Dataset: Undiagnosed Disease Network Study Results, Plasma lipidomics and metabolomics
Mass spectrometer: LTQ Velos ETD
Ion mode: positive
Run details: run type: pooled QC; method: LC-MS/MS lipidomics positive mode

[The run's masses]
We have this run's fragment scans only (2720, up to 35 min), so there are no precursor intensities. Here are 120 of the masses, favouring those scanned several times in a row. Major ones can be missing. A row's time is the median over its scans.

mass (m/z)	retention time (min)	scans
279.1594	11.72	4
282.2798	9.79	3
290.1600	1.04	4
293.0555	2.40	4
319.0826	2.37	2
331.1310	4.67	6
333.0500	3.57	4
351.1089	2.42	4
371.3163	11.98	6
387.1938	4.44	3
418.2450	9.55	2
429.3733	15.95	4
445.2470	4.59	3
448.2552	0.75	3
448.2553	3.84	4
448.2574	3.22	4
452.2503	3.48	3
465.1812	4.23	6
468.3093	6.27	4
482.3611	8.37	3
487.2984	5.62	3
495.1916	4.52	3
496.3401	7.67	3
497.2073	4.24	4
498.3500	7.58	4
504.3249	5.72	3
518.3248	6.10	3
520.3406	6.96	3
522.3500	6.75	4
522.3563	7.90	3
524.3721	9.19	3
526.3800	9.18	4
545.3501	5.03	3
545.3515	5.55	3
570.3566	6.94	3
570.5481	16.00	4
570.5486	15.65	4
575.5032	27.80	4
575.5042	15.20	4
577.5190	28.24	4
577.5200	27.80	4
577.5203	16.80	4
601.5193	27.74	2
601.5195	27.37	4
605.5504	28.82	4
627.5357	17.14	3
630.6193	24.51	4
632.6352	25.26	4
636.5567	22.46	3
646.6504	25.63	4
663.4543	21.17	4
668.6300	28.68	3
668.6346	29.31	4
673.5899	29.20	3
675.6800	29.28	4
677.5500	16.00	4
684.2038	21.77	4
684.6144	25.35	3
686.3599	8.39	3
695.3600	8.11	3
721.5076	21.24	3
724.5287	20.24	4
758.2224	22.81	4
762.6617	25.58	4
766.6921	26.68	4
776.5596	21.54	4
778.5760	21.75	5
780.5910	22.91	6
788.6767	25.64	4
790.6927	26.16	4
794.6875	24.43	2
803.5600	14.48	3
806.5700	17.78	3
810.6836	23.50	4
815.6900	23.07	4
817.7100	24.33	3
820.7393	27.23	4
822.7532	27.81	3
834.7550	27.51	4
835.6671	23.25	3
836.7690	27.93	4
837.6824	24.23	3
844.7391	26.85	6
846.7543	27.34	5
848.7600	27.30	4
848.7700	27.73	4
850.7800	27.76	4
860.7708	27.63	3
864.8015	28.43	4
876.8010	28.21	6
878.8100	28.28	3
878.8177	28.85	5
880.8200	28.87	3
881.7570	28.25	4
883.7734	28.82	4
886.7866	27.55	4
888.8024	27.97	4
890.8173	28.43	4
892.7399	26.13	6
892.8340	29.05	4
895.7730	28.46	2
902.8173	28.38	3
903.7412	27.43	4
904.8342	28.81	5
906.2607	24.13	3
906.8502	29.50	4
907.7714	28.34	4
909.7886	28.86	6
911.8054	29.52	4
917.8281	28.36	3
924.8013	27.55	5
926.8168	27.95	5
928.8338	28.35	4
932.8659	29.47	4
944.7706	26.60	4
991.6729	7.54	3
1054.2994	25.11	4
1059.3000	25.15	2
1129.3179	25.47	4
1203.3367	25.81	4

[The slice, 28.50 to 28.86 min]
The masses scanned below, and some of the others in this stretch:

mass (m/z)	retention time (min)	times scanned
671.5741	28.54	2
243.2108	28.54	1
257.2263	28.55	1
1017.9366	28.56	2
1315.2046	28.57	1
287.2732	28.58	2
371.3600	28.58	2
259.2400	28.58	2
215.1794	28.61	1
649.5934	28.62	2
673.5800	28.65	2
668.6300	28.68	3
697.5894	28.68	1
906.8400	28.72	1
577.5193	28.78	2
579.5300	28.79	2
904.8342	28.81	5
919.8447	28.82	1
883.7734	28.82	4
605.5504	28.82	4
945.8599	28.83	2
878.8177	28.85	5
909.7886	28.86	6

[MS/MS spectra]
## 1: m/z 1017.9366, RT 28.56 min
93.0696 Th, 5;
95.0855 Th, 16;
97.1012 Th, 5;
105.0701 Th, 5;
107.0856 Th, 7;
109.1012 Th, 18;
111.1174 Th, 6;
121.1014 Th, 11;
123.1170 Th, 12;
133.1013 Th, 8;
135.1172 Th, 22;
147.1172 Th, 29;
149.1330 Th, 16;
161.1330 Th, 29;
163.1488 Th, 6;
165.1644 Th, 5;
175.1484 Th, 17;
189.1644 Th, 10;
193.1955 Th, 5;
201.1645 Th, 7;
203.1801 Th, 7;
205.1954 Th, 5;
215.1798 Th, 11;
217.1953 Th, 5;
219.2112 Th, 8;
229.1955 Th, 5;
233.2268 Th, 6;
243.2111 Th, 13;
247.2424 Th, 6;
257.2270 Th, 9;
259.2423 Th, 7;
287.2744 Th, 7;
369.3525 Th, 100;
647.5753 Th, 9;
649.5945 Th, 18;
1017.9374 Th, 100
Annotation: Low-mass fragments fit 163.1488 C12H19+, 161.1330 C12H17+, 149.1330 C11H17+, 147.1172 C11H15+, 135.1172 C10H15+, 133.1013 C10H13+, 123.1170 C9H15+, 121.1014 C9H13+, 111.1174 C8H15+, 109.1012 C8H13+, 107.0856 C8H11+, 95.0855 C7H11+.

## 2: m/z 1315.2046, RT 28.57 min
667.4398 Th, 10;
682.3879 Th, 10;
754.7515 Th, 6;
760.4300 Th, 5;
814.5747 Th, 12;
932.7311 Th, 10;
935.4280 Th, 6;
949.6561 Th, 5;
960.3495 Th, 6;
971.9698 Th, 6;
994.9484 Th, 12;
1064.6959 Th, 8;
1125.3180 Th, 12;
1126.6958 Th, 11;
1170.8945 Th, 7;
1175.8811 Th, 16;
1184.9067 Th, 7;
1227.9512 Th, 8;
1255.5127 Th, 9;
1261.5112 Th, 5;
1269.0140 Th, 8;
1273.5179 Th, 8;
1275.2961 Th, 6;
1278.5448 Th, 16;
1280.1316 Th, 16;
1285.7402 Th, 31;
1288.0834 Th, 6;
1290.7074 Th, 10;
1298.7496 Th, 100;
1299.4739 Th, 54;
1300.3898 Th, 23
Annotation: Composition C90H156NO4+; not identified further. This ion alone may not settle the call. Some main peaks are unassigned, so the spectrum may be mixed.

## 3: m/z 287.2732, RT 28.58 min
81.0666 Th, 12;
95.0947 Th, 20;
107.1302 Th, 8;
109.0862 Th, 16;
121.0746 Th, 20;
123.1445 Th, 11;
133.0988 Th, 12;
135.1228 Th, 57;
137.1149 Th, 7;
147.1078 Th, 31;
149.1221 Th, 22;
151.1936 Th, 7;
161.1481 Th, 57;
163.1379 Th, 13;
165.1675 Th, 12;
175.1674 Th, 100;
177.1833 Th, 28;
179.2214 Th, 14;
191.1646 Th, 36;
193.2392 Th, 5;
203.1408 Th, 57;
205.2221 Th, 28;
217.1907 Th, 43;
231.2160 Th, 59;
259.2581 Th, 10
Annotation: Composition C21H35+; not identified further. This scan alone may not settle the call. Some main peaks are unassigned, so the spectrum may be mixed.

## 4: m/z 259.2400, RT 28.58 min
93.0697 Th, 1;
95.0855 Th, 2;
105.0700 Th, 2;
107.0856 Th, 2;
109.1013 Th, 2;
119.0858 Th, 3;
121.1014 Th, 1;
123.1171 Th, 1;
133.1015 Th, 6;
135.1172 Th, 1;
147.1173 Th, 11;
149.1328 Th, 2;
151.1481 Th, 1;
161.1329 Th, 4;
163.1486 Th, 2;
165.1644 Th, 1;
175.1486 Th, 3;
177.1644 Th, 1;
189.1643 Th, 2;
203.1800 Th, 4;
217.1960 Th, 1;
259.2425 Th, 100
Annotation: Low-mass fragments fit 165.1644 C12H21+, 151.1481 C11H19+, 123.1171 C9H15+, 109.1013 C8H13+, 95.0855 C7H11+.

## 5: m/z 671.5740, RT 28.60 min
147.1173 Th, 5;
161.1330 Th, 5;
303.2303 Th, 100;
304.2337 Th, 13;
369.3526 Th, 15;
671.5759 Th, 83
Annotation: Tentatively the lipid CE 18:2 (C45H76O2, [M+Na]+).
Annotated peaks:
147.1173 = C11H15+
161.1330 = C12H17+
303.2303 = C18H32NaO2+
369.3526 = C27H45+
671.5759 = C45H76NaO2+ precursor

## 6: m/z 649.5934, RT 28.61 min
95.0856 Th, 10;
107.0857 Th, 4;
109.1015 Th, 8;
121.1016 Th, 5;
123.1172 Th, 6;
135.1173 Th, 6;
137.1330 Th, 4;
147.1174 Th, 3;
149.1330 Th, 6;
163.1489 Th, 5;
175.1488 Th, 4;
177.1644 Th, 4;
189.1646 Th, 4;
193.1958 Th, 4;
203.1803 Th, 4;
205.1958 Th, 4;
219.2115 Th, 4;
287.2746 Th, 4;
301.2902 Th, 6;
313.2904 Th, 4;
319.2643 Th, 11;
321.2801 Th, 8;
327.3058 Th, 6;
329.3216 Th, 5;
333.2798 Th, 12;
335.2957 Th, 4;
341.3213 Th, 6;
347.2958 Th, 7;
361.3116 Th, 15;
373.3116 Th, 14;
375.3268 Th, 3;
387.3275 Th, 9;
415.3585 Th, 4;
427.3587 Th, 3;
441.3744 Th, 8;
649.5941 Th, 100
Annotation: Appears at about the same time as scan 5, and together they fit one molecule, C45H76O2, as [M+Na]+ there and [M+H]+ here. The ion is then C45H77O2+.
Annotated peaks:
95.0856 = C7H11+
107.0857 = C8H11+
109.1015 = C8H13+
121.1016 = C9H13+
123.1172 = C9H15+
135.1173 = C10H15+
137.1330 = C10H17+
147.1174 = C11H15+
149.1330 = C11H17+
163.1489 = C12H19+
175.1488 = C13H19+
177.1644 = C13H21+
189.1646 = C14H21+
193.1958 = C14H25+
203.1803 = C15H23+
205.1958 = C15H25+
219.2115 = C16H27+
287.2746 = C21H35+
301.2902 = C22H37+
313.2904 = C23H37+
319.2643 = C21H35O2+
321.2801 = C21H37O2+
327.3058 = C24H39+
329.3216 = C24H41+
333.2798 = C22H37O2+
335.2957 = C22H39O2+
341.3213 = C25H41+
347.2958 = C23H39O2+
361.3116 = C24H41O2+
373.3116 = C25H41O2+
375.3268 = C25H43O2+
387.3275 = C26H43O2+
415.3585 = C28H47O2+
427.3587 = C29H47O2+
441.3744 = C30H49O2+
649.5941 = C45H77O2+ precursor

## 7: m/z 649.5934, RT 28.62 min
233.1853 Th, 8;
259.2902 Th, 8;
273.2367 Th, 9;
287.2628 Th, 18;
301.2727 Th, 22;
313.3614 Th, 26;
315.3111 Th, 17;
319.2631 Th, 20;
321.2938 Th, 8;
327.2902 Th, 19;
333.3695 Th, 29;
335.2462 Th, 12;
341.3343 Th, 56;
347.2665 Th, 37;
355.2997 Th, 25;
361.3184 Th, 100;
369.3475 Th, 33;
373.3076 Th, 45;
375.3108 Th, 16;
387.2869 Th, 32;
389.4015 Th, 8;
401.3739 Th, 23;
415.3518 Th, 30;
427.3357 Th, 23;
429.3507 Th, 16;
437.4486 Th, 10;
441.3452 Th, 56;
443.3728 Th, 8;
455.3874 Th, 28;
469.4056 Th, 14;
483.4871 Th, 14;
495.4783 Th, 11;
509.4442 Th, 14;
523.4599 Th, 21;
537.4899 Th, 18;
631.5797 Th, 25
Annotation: Appears at about the same time as scan 5, and together they fit one molecule, C45H76O2, as [M+Na]+ there and [M+H]+ here. The ion is then C45H77O2+.

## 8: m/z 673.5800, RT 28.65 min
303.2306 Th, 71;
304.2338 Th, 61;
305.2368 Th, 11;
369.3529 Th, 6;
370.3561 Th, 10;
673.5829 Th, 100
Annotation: Likely the lipid CE 18:2 (C45H76O2, [M+Na]+). What was isolated is the M+2 isotope of that ion.

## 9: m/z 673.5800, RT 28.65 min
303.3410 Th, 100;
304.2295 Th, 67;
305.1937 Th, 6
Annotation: Best ion formula, uncertain: C45H76NaO2+. What was isolated is the M+2 isotope of that ion.

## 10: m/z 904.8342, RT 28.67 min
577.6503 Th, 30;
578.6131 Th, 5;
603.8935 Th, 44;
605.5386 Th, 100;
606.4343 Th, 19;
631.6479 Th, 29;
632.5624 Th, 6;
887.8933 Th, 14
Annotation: Best ion formula, uncertain: C57H110NO6+.
Annotated peaks:
605.5386 = C38H71NO4+•
632.5624 = C40H74NO4+

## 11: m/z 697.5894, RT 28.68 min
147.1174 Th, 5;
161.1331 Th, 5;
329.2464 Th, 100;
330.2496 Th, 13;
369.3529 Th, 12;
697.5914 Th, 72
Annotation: Ion C47H78NaO2+, likely [M+Na]+ of C47H78O2; structure open. Likely class: Steroids and steroid derivatives.
Annotated peaks:
147.1174 = C11H15+
161.1331 = C12H17+
329.2464 = C20H34NaO2+
369.3529 = C27H45+
697.5914 = C47H78NaO2+ precursor

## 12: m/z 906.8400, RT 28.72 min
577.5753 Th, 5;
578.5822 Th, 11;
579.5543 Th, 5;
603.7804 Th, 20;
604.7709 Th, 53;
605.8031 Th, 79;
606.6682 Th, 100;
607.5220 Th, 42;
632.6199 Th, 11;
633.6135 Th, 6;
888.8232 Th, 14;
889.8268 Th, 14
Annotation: Composition C57H110NO6+; not identified further. What was isolated is the M+2 isotope of that ion.

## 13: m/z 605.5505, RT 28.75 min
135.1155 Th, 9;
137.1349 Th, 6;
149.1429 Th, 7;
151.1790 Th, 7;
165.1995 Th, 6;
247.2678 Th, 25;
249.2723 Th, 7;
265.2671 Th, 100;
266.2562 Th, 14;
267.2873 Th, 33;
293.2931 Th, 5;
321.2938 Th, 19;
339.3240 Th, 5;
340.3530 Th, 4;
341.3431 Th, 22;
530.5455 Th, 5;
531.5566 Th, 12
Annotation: Best ion formula, uncertain: C39H73O4+.

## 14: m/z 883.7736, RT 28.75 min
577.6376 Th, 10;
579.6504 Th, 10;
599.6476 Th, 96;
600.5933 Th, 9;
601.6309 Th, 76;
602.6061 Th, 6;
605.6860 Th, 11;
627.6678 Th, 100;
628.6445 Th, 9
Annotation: Composition C55H104NaO6+; not identified further. This scan alone may not settle the call.
Annotated peaks:
601.6309 = C42H81O+

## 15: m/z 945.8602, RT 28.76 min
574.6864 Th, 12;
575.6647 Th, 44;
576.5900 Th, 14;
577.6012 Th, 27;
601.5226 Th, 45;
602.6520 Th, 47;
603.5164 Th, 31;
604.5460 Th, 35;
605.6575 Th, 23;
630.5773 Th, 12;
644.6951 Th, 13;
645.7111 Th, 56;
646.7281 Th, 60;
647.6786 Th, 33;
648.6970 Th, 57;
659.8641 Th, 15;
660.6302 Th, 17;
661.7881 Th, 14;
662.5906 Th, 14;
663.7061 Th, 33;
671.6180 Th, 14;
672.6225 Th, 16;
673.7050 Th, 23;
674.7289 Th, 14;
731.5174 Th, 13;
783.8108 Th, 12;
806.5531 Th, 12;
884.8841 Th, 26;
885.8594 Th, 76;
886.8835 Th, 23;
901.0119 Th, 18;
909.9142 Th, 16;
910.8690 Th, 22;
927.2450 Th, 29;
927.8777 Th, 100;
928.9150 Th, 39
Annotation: Best ion formula, uncertain: C59H113N2O6+. This ion alone may not settle the call.

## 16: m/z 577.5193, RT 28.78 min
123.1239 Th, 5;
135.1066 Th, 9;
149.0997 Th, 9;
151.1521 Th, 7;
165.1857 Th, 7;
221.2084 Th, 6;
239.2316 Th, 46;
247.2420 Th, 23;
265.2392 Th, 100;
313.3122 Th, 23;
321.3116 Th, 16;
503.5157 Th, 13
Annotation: Composition C37H69O4+; not identified further. This scan alone may not settle the call.

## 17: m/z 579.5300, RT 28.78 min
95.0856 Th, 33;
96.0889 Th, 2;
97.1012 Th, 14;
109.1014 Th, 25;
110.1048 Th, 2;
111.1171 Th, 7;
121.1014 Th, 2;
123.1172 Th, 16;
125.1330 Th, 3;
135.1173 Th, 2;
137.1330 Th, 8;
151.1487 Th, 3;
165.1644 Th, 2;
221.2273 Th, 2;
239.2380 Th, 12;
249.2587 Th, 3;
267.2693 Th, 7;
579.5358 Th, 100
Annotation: Low-mass fragments fit 165.1644 C12H21+, 151.1487 C11H19+, 137.1330 C10H17+, 135.1173 C10H15+, 125.1330 C9H17+, 123.1172 C9H15+, 121.1014 C9H13+, 111.1171 C8H15+, 109.1014 C8H13+, 97.1012 C7H13+, 95.0856 C7H11+.

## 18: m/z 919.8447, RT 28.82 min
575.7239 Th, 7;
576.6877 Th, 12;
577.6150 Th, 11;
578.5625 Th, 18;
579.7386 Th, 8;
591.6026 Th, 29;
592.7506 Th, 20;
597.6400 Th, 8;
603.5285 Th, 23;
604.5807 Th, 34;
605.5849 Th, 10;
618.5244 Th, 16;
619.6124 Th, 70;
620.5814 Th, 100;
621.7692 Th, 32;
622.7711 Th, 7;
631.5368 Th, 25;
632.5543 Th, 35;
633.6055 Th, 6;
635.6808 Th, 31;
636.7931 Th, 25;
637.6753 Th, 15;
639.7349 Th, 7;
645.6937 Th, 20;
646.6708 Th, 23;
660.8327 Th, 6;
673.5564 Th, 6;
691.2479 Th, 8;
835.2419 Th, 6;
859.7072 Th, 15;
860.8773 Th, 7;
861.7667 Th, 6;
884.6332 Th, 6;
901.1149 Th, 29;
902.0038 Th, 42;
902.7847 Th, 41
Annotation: Composition C57H111N2O6+; not identified further. This ion alone may not settle the call.

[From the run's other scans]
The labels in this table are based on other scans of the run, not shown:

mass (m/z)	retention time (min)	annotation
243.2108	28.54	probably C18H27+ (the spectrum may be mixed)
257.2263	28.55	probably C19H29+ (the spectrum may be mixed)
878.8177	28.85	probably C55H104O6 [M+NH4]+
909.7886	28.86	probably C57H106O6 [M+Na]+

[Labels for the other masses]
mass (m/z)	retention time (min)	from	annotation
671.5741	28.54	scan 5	tentatively CE 18:2, C45H76O2 [M+Na]+
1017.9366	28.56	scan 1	unlabelled
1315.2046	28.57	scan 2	probably C90H156NO4+ (the spectrum may be mixed)
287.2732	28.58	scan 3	probably C21H35+ (the spectrum may be mixed)
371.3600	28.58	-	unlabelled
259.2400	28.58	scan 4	unlabelled
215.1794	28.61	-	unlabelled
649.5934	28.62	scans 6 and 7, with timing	probably [M+H]+ of the molecule that gives 671.5741 (tentatively CE 18:2)
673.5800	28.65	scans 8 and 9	perhaps an isotope peak of C45H76NaO2+
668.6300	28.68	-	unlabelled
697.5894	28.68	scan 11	probably C47H78O2 [M+Na]+
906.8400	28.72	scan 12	perhaps an isotope peak of C57H110NO6+
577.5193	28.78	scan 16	probably C37H69O4+
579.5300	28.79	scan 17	unlabelled
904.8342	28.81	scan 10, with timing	probably [M+NH4]+ of the molecule that gives 909.7886 (C57H106O6)
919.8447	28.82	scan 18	probably C57H111N2O6+
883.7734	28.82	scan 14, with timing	probably [M+Na]+ of the molecule that gives 878.8177 (C55H104O6)
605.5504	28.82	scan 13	tentatively C39H73O4+
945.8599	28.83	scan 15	tentatively C59H113N2O6+

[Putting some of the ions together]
- At 28.54 min, 2 masses probably come from one molecule, tentatively CE 18:2 (C45H76O2): 671.5741 [M+Na]+ and 649.5934 [M+H]+.
- At 28.85 min, 2 masses probably come from one molecule, C55H104O6: 878.8177 [M+NH4]+ and 883.7734 [M+Na]+.
- At 28.86 min, 2 masses probably come from one molecule, C57H106O6: 909.7886 [M+Na]+ and 904.8342 [M+NH4]+.